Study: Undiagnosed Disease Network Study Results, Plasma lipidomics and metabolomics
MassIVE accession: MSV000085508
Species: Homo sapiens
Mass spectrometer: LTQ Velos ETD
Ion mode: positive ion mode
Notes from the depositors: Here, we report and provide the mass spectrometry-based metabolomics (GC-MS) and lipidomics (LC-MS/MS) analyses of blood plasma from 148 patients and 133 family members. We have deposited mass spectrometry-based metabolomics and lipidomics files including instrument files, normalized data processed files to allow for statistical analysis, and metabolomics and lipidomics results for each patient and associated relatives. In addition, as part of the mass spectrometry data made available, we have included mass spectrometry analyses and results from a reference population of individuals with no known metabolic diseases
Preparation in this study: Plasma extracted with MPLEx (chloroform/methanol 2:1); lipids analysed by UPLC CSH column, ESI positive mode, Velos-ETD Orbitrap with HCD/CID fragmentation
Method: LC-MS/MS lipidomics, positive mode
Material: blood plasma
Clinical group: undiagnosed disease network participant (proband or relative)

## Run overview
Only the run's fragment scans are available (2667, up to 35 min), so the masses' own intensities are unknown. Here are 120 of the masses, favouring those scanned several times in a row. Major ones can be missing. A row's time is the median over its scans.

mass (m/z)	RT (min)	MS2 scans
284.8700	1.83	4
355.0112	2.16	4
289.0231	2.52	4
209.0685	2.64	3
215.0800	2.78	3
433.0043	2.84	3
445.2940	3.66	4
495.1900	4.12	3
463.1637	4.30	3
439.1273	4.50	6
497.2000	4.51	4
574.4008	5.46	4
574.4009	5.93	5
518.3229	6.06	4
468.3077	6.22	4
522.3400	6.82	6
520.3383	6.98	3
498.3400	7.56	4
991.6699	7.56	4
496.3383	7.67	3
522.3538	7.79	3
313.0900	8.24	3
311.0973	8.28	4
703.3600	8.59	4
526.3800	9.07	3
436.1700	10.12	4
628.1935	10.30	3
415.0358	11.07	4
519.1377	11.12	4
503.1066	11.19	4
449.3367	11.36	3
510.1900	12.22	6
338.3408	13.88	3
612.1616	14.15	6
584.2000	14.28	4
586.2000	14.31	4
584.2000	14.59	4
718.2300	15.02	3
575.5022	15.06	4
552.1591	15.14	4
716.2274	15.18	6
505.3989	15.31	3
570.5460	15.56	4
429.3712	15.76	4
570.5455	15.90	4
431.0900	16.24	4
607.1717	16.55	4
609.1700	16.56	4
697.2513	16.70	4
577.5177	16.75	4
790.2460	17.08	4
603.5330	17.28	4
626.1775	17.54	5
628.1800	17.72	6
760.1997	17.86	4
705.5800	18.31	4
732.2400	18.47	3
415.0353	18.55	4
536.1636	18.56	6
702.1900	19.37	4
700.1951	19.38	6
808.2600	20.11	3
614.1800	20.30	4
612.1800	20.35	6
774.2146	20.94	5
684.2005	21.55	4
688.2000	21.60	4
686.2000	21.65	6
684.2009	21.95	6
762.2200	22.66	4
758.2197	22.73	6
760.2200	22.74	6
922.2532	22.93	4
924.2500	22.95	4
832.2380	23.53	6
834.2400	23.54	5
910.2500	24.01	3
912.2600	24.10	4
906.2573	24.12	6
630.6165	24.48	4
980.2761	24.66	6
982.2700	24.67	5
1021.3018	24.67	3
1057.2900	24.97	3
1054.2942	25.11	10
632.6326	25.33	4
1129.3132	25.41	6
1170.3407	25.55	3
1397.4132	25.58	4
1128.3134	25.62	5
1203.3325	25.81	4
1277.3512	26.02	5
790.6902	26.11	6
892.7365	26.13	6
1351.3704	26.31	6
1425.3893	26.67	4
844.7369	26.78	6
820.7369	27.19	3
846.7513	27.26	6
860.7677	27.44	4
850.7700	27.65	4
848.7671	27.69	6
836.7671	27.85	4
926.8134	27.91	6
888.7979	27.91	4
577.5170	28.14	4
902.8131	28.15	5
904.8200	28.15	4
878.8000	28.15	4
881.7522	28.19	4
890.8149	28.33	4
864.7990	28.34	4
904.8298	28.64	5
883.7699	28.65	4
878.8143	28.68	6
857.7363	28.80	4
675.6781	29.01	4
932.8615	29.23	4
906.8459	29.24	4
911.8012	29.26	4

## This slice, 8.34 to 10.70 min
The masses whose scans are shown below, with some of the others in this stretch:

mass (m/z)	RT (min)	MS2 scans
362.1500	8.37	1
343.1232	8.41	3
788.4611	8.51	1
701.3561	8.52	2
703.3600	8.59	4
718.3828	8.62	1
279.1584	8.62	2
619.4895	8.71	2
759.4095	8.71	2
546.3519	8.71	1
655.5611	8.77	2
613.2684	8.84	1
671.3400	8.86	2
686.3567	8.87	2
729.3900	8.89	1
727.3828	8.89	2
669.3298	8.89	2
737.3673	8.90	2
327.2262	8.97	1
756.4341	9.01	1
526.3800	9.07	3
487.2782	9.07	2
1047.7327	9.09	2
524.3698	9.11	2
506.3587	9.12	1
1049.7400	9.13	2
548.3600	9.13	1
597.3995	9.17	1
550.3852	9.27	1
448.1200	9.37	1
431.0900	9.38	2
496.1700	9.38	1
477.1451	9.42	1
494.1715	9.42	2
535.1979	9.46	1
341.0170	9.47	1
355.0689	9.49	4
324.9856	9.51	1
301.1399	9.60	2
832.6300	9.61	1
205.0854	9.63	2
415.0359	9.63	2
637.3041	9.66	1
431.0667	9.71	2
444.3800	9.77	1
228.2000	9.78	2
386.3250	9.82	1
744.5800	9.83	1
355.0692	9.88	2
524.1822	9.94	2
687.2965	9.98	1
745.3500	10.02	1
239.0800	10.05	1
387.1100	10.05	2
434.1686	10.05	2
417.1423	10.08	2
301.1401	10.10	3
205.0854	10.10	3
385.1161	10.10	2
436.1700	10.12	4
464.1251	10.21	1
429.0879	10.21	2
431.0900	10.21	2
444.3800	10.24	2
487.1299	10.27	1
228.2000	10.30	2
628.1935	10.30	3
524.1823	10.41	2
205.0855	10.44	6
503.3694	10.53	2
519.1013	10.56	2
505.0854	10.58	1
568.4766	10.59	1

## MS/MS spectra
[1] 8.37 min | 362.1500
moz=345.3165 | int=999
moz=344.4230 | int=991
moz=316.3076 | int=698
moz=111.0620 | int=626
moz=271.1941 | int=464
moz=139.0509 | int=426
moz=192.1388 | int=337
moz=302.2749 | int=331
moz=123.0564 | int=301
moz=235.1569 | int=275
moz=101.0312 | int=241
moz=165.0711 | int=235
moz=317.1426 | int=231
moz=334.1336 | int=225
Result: Best ion formula, uncertain: C18H21FN3O4+.

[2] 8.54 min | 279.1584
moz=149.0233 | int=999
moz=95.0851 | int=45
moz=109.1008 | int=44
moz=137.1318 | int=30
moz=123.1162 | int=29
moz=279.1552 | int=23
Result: Formula C16H22O4, ion [M+H]+. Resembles Dibutyl phthalate (CCCCOC(=O)c1ccccc1C(=O)OCCCC) but not peak for peak; possibly an isomer. Class: Benzenoids > Benzene and substituted derivatives.
Fragment ions: m/z 149.0233 C8H5O3+; m/z 137.1318 C10H17+; m/z 123.1162 C9H15+; m/z 109.1008 C8H13+; m/z 95.0851 C7H11+

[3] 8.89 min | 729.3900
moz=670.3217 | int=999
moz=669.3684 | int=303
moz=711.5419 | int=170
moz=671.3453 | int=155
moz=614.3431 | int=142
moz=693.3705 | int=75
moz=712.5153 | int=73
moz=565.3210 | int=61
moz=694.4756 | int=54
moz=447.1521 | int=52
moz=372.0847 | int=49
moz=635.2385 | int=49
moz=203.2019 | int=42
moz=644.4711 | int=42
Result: Candidate ion formulas, none certain: C37H58N2NaO11+, score 0.09. Mass differences fit C2H4O2 to 669.3684.

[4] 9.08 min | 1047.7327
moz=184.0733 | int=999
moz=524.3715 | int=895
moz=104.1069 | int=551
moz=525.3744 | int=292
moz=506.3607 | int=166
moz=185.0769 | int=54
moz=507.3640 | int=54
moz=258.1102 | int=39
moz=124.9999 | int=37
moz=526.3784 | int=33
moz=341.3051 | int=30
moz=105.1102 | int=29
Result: Ion formula C52H109N2O14P2+; adduct and structure open. Class: Glycerophospholipids.
Fragment ions: m/z 184.0733 C5H15NO4P+; m/z 104.1069 C5H14NO+

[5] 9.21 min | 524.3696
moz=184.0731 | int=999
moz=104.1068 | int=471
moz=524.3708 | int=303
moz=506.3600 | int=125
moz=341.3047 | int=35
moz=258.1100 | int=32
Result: Fragments are those of a lysophosphatidylcholine. Mass fits LPC 18:0, C26H54NO7P, as [M+H]+.
Fragment ions: m/z 524.3708 C26H55NO7P+ precursor; m/z 506.3600 C26H53NO6P+ loss of H2O; m/z 184.0731 C5H15NO4P+; m/z 104.1068 C5H14NO+

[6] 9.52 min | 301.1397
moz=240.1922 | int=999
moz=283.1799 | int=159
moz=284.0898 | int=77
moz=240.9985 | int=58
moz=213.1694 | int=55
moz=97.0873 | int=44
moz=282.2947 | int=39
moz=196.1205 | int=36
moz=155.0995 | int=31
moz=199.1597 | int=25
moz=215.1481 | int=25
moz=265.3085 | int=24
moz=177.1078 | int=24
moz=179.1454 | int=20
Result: Best ion formula, uncertain: C16H22NaO4+. This scan alone may not settle the call.

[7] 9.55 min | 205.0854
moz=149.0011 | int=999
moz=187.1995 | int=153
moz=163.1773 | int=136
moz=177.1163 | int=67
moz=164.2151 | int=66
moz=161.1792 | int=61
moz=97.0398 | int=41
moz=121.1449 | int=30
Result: Best ion formula, uncertain: C12H13O3+. This scan alone may not settle the call. Some main peaks are unassigned, so the spectrum may be mixed.

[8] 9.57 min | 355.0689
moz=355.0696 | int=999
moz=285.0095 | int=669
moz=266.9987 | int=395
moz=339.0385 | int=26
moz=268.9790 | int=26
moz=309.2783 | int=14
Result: Likely siloxane background ion.

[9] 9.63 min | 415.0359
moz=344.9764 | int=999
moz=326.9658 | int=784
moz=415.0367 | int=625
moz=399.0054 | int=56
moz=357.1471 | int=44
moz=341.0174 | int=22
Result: Likely inorganic or metal-containing ion.

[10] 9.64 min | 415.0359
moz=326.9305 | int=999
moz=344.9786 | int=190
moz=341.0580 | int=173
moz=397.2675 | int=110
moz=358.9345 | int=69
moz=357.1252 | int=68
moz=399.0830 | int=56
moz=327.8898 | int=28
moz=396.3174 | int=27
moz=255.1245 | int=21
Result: Likely inorganic or metal-containing ion. This scan alone may not settle the call.

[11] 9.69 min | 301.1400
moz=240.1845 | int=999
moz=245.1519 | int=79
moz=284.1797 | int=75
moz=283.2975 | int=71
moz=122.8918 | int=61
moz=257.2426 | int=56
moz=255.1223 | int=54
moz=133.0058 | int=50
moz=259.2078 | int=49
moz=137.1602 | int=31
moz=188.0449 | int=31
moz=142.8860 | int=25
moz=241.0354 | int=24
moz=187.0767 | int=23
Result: Ion formula C16H22NaO4+; adduct and structure open. This ion alone may not settle the call.

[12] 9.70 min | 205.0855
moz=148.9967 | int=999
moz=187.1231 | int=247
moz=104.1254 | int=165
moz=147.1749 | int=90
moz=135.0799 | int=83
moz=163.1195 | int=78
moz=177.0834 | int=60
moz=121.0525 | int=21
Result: Best ion formula, uncertain: C12H13O3+. This scan alone may not settle the call. Some main peaks are unassigned, so the spectrum may be mixed.

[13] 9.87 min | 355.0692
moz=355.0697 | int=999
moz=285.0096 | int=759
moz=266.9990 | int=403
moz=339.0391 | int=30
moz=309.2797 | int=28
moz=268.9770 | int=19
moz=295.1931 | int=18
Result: Likely siloxane background ion.

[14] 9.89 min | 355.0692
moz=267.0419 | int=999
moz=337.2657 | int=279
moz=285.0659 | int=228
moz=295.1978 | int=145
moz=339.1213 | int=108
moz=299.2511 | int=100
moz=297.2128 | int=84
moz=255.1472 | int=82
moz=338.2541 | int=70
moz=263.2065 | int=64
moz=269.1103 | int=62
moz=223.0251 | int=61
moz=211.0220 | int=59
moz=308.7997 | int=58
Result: Likely siloxane background ion. This scan alone may not settle the call.

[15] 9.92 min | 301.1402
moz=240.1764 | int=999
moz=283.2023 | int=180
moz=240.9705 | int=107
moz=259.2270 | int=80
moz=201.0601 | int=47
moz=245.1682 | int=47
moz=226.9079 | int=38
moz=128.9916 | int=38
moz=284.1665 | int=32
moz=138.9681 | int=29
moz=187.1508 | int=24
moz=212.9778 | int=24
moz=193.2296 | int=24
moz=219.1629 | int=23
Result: Best ion formula, uncertain: C16H22NaO4+. This scan alone may not settle the call.

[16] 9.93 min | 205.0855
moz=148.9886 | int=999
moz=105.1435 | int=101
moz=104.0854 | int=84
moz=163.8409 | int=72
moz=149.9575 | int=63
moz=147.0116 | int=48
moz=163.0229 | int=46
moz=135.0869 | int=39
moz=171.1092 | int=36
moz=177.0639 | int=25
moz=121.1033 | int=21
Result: Best ion formula, uncertain: C12H13O3+. This scan alone may not settle the call. Some main peaks are unassigned, so the spectrum may be mixed.

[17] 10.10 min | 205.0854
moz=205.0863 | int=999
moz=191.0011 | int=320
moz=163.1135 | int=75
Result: Best ion formula, uncertain: C12H13O3+. This scan alone may not settle the call.

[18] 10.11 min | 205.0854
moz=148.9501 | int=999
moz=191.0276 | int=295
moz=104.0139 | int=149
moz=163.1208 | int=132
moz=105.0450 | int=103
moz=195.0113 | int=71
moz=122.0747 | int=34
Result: Best ion formula, uncertain: C12H13O3+. This scan alone may not settle the call. Some main peaks are unassigned, so the spectrum may be mixed.

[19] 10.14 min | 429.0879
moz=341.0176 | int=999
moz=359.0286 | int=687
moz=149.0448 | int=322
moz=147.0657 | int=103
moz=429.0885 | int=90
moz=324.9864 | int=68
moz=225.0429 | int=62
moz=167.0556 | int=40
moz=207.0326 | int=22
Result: Likely siloxane background ion.

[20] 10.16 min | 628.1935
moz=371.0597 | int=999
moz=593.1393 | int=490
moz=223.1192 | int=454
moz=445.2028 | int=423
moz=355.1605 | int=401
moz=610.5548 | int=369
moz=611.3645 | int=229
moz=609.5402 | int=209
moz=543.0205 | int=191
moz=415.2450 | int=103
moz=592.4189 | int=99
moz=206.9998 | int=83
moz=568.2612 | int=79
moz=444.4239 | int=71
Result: Likely siloxane background ion. This scan alone may not settle the call.

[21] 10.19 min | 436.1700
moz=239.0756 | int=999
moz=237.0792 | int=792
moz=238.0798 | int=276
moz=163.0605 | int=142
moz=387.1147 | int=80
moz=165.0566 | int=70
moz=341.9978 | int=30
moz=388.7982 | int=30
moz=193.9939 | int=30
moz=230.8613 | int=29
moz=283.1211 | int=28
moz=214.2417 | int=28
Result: Candidate ion formulas, none certain: C20H26N3O8+, score 0.67. Top candidate: [M+H]+ of C20H25N3O8. Under C20H26N3O8+: peaks explained: 239.0756 C8H15O8+, 163.0605 C6H11O5+.

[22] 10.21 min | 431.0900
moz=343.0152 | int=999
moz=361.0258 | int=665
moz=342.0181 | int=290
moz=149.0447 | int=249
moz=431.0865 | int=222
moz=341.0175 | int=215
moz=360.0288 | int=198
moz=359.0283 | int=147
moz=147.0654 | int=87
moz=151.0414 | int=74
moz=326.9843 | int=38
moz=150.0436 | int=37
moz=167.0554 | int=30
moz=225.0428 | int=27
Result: Likely inorganic or metal-containing ion. This scan alone may not settle the call.

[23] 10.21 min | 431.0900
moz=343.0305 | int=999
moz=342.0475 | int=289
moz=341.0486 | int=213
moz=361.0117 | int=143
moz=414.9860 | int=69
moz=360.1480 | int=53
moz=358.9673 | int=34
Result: Likely inorganic or metal-containing ion. This scan alone may not settle the call.

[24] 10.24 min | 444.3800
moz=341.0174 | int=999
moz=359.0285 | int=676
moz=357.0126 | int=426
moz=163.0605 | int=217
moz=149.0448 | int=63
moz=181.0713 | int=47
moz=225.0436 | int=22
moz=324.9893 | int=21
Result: Likely siloxane background ion.

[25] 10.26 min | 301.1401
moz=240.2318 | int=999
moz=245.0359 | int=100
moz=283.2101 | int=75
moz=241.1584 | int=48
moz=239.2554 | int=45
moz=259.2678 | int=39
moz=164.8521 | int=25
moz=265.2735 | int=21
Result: Ion formula C16H22NaO4+; adduct and structure open. This ion alone may not settle the call.

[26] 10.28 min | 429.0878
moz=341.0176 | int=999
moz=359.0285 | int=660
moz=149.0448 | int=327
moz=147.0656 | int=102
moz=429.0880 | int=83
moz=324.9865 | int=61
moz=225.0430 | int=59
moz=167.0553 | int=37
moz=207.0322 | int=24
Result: Likely siloxane background ion.

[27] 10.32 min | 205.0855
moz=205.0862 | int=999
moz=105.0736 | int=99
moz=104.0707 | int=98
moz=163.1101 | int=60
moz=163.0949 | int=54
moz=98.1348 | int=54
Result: Best ion formula, uncertain: C12H13O3+. This scan alone may not settle the call.

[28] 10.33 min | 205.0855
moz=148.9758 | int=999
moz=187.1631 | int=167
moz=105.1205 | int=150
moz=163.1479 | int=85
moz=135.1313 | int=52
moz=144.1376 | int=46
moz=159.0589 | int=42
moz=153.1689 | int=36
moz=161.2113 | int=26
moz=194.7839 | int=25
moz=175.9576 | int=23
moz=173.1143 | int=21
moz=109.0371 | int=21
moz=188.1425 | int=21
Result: Best ion formula, uncertain: C12H13O3+. This scan alone may not settle the call. Some main peaks are unassigned, so the spectrum may be mixed.

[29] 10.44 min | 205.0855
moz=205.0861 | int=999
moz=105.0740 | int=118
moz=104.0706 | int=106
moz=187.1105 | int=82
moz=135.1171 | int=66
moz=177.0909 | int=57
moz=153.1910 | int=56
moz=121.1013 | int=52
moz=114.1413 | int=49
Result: Best ion formula, uncertain: C12H13O3+. This scan alone may not settle the call.

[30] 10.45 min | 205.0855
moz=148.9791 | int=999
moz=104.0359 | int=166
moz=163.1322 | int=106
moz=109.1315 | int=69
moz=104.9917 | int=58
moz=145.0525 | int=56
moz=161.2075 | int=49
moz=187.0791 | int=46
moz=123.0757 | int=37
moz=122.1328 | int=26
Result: Best ion formula, uncertain: C12H13O3+. This scan alone may not settle the call. Some main peaks are unassigned, so the spectrum may be mixed.

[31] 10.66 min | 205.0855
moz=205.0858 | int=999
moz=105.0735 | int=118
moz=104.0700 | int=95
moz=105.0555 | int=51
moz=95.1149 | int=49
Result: Best ion formula, uncertain: C12H13O3+. This scan alone may not settle the call.

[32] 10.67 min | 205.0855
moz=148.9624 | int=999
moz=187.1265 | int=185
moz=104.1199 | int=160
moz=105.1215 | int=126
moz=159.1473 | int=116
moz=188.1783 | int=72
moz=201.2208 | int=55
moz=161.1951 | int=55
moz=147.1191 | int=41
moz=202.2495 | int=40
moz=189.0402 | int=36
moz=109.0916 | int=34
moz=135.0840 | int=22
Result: Best ion formula, uncertain: C12H13O3+. This scan alone may not settle the call. Some main peaks are unassigned, so the spectrum may be mixed.

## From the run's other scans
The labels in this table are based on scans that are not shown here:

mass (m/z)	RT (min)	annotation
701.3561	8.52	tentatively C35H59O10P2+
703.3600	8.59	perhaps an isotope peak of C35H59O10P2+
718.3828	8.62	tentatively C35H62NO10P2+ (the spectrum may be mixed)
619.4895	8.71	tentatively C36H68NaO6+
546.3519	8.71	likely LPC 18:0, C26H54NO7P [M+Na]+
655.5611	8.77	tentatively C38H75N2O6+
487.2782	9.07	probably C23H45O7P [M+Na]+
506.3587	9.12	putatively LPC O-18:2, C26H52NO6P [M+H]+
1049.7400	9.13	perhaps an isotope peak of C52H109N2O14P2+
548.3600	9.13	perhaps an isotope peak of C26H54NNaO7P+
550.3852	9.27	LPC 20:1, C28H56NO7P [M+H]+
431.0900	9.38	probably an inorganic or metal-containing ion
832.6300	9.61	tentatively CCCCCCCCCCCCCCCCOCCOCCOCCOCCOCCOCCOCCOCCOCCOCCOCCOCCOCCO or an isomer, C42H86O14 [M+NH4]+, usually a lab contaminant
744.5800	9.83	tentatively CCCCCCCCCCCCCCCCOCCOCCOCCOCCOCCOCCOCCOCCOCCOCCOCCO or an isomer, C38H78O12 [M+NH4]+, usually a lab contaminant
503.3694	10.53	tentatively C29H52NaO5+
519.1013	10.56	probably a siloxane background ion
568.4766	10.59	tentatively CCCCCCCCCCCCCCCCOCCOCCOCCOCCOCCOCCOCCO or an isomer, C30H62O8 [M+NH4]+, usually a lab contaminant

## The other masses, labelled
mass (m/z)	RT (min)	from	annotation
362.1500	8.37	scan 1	tentatively C18H21FN3O4+
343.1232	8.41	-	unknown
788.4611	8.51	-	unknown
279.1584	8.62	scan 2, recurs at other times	tentatively Dibutyl phthalate or an isomer, C16H22O4 [M+H]+, usually a lab contaminant (perhaps background, or a peak's tail)
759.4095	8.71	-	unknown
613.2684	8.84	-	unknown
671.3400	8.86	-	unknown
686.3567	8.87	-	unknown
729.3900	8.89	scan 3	unknown
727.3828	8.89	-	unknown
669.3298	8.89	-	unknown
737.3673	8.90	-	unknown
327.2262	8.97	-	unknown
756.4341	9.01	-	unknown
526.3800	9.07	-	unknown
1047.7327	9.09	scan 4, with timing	probably [2M+H]+ of the molecule that gives 524.3698 (LPC 18:0)
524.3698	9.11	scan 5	LPC 18:0, C26H54NO7P [M+H]+
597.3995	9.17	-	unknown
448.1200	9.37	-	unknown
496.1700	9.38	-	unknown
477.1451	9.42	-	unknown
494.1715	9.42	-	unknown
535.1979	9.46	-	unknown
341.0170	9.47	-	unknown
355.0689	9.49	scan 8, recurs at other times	probably a siloxane background ion (perhaps background, or a peak's tail)
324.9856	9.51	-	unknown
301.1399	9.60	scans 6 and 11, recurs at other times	tentatively C16H22NaO4+ (perhaps background, or a peak's tail)
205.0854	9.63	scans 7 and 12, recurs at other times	tentatively C12H13O3+ (the spectrum may be mixed) (perhaps background, or a peak's tail)
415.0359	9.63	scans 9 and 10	probably an inorganic or metal-containing ion
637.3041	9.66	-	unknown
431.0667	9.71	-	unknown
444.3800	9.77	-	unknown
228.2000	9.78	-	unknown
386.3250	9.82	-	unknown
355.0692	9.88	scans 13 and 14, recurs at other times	probably a siloxane background ion (perhaps background, or a peak's tail)
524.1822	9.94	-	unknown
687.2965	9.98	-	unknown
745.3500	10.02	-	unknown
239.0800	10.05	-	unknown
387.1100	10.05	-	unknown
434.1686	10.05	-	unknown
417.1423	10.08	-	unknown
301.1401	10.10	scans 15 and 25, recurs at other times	tentatively C16H22NaO4+ (perhaps background, or a peak's tail)
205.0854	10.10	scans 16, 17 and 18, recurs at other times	tentatively C12H13O3+ (the spectrum may be mixed) (perhaps background, or a peak's tail)
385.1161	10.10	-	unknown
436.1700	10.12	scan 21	unknown
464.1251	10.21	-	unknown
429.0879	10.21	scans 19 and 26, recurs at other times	probably a siloxane background ion (perhaps background, or a peak's tail)
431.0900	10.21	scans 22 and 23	probably an inorganic or metal-containing ion
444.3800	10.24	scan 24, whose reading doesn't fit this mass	unknown
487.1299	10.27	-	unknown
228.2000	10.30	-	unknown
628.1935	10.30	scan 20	probably a siloxane background ion
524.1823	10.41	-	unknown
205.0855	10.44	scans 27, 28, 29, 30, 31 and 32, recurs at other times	tentatively C12H13O3+ (perhaps background, or a peak's tail)
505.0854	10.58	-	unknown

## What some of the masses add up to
- At 9.11 min, 2 masses probably come from one molecule, LPC 18:0 (C26H54NO7P): 524.3698 [M+H]+ and 1047.7327 [2M+H]+.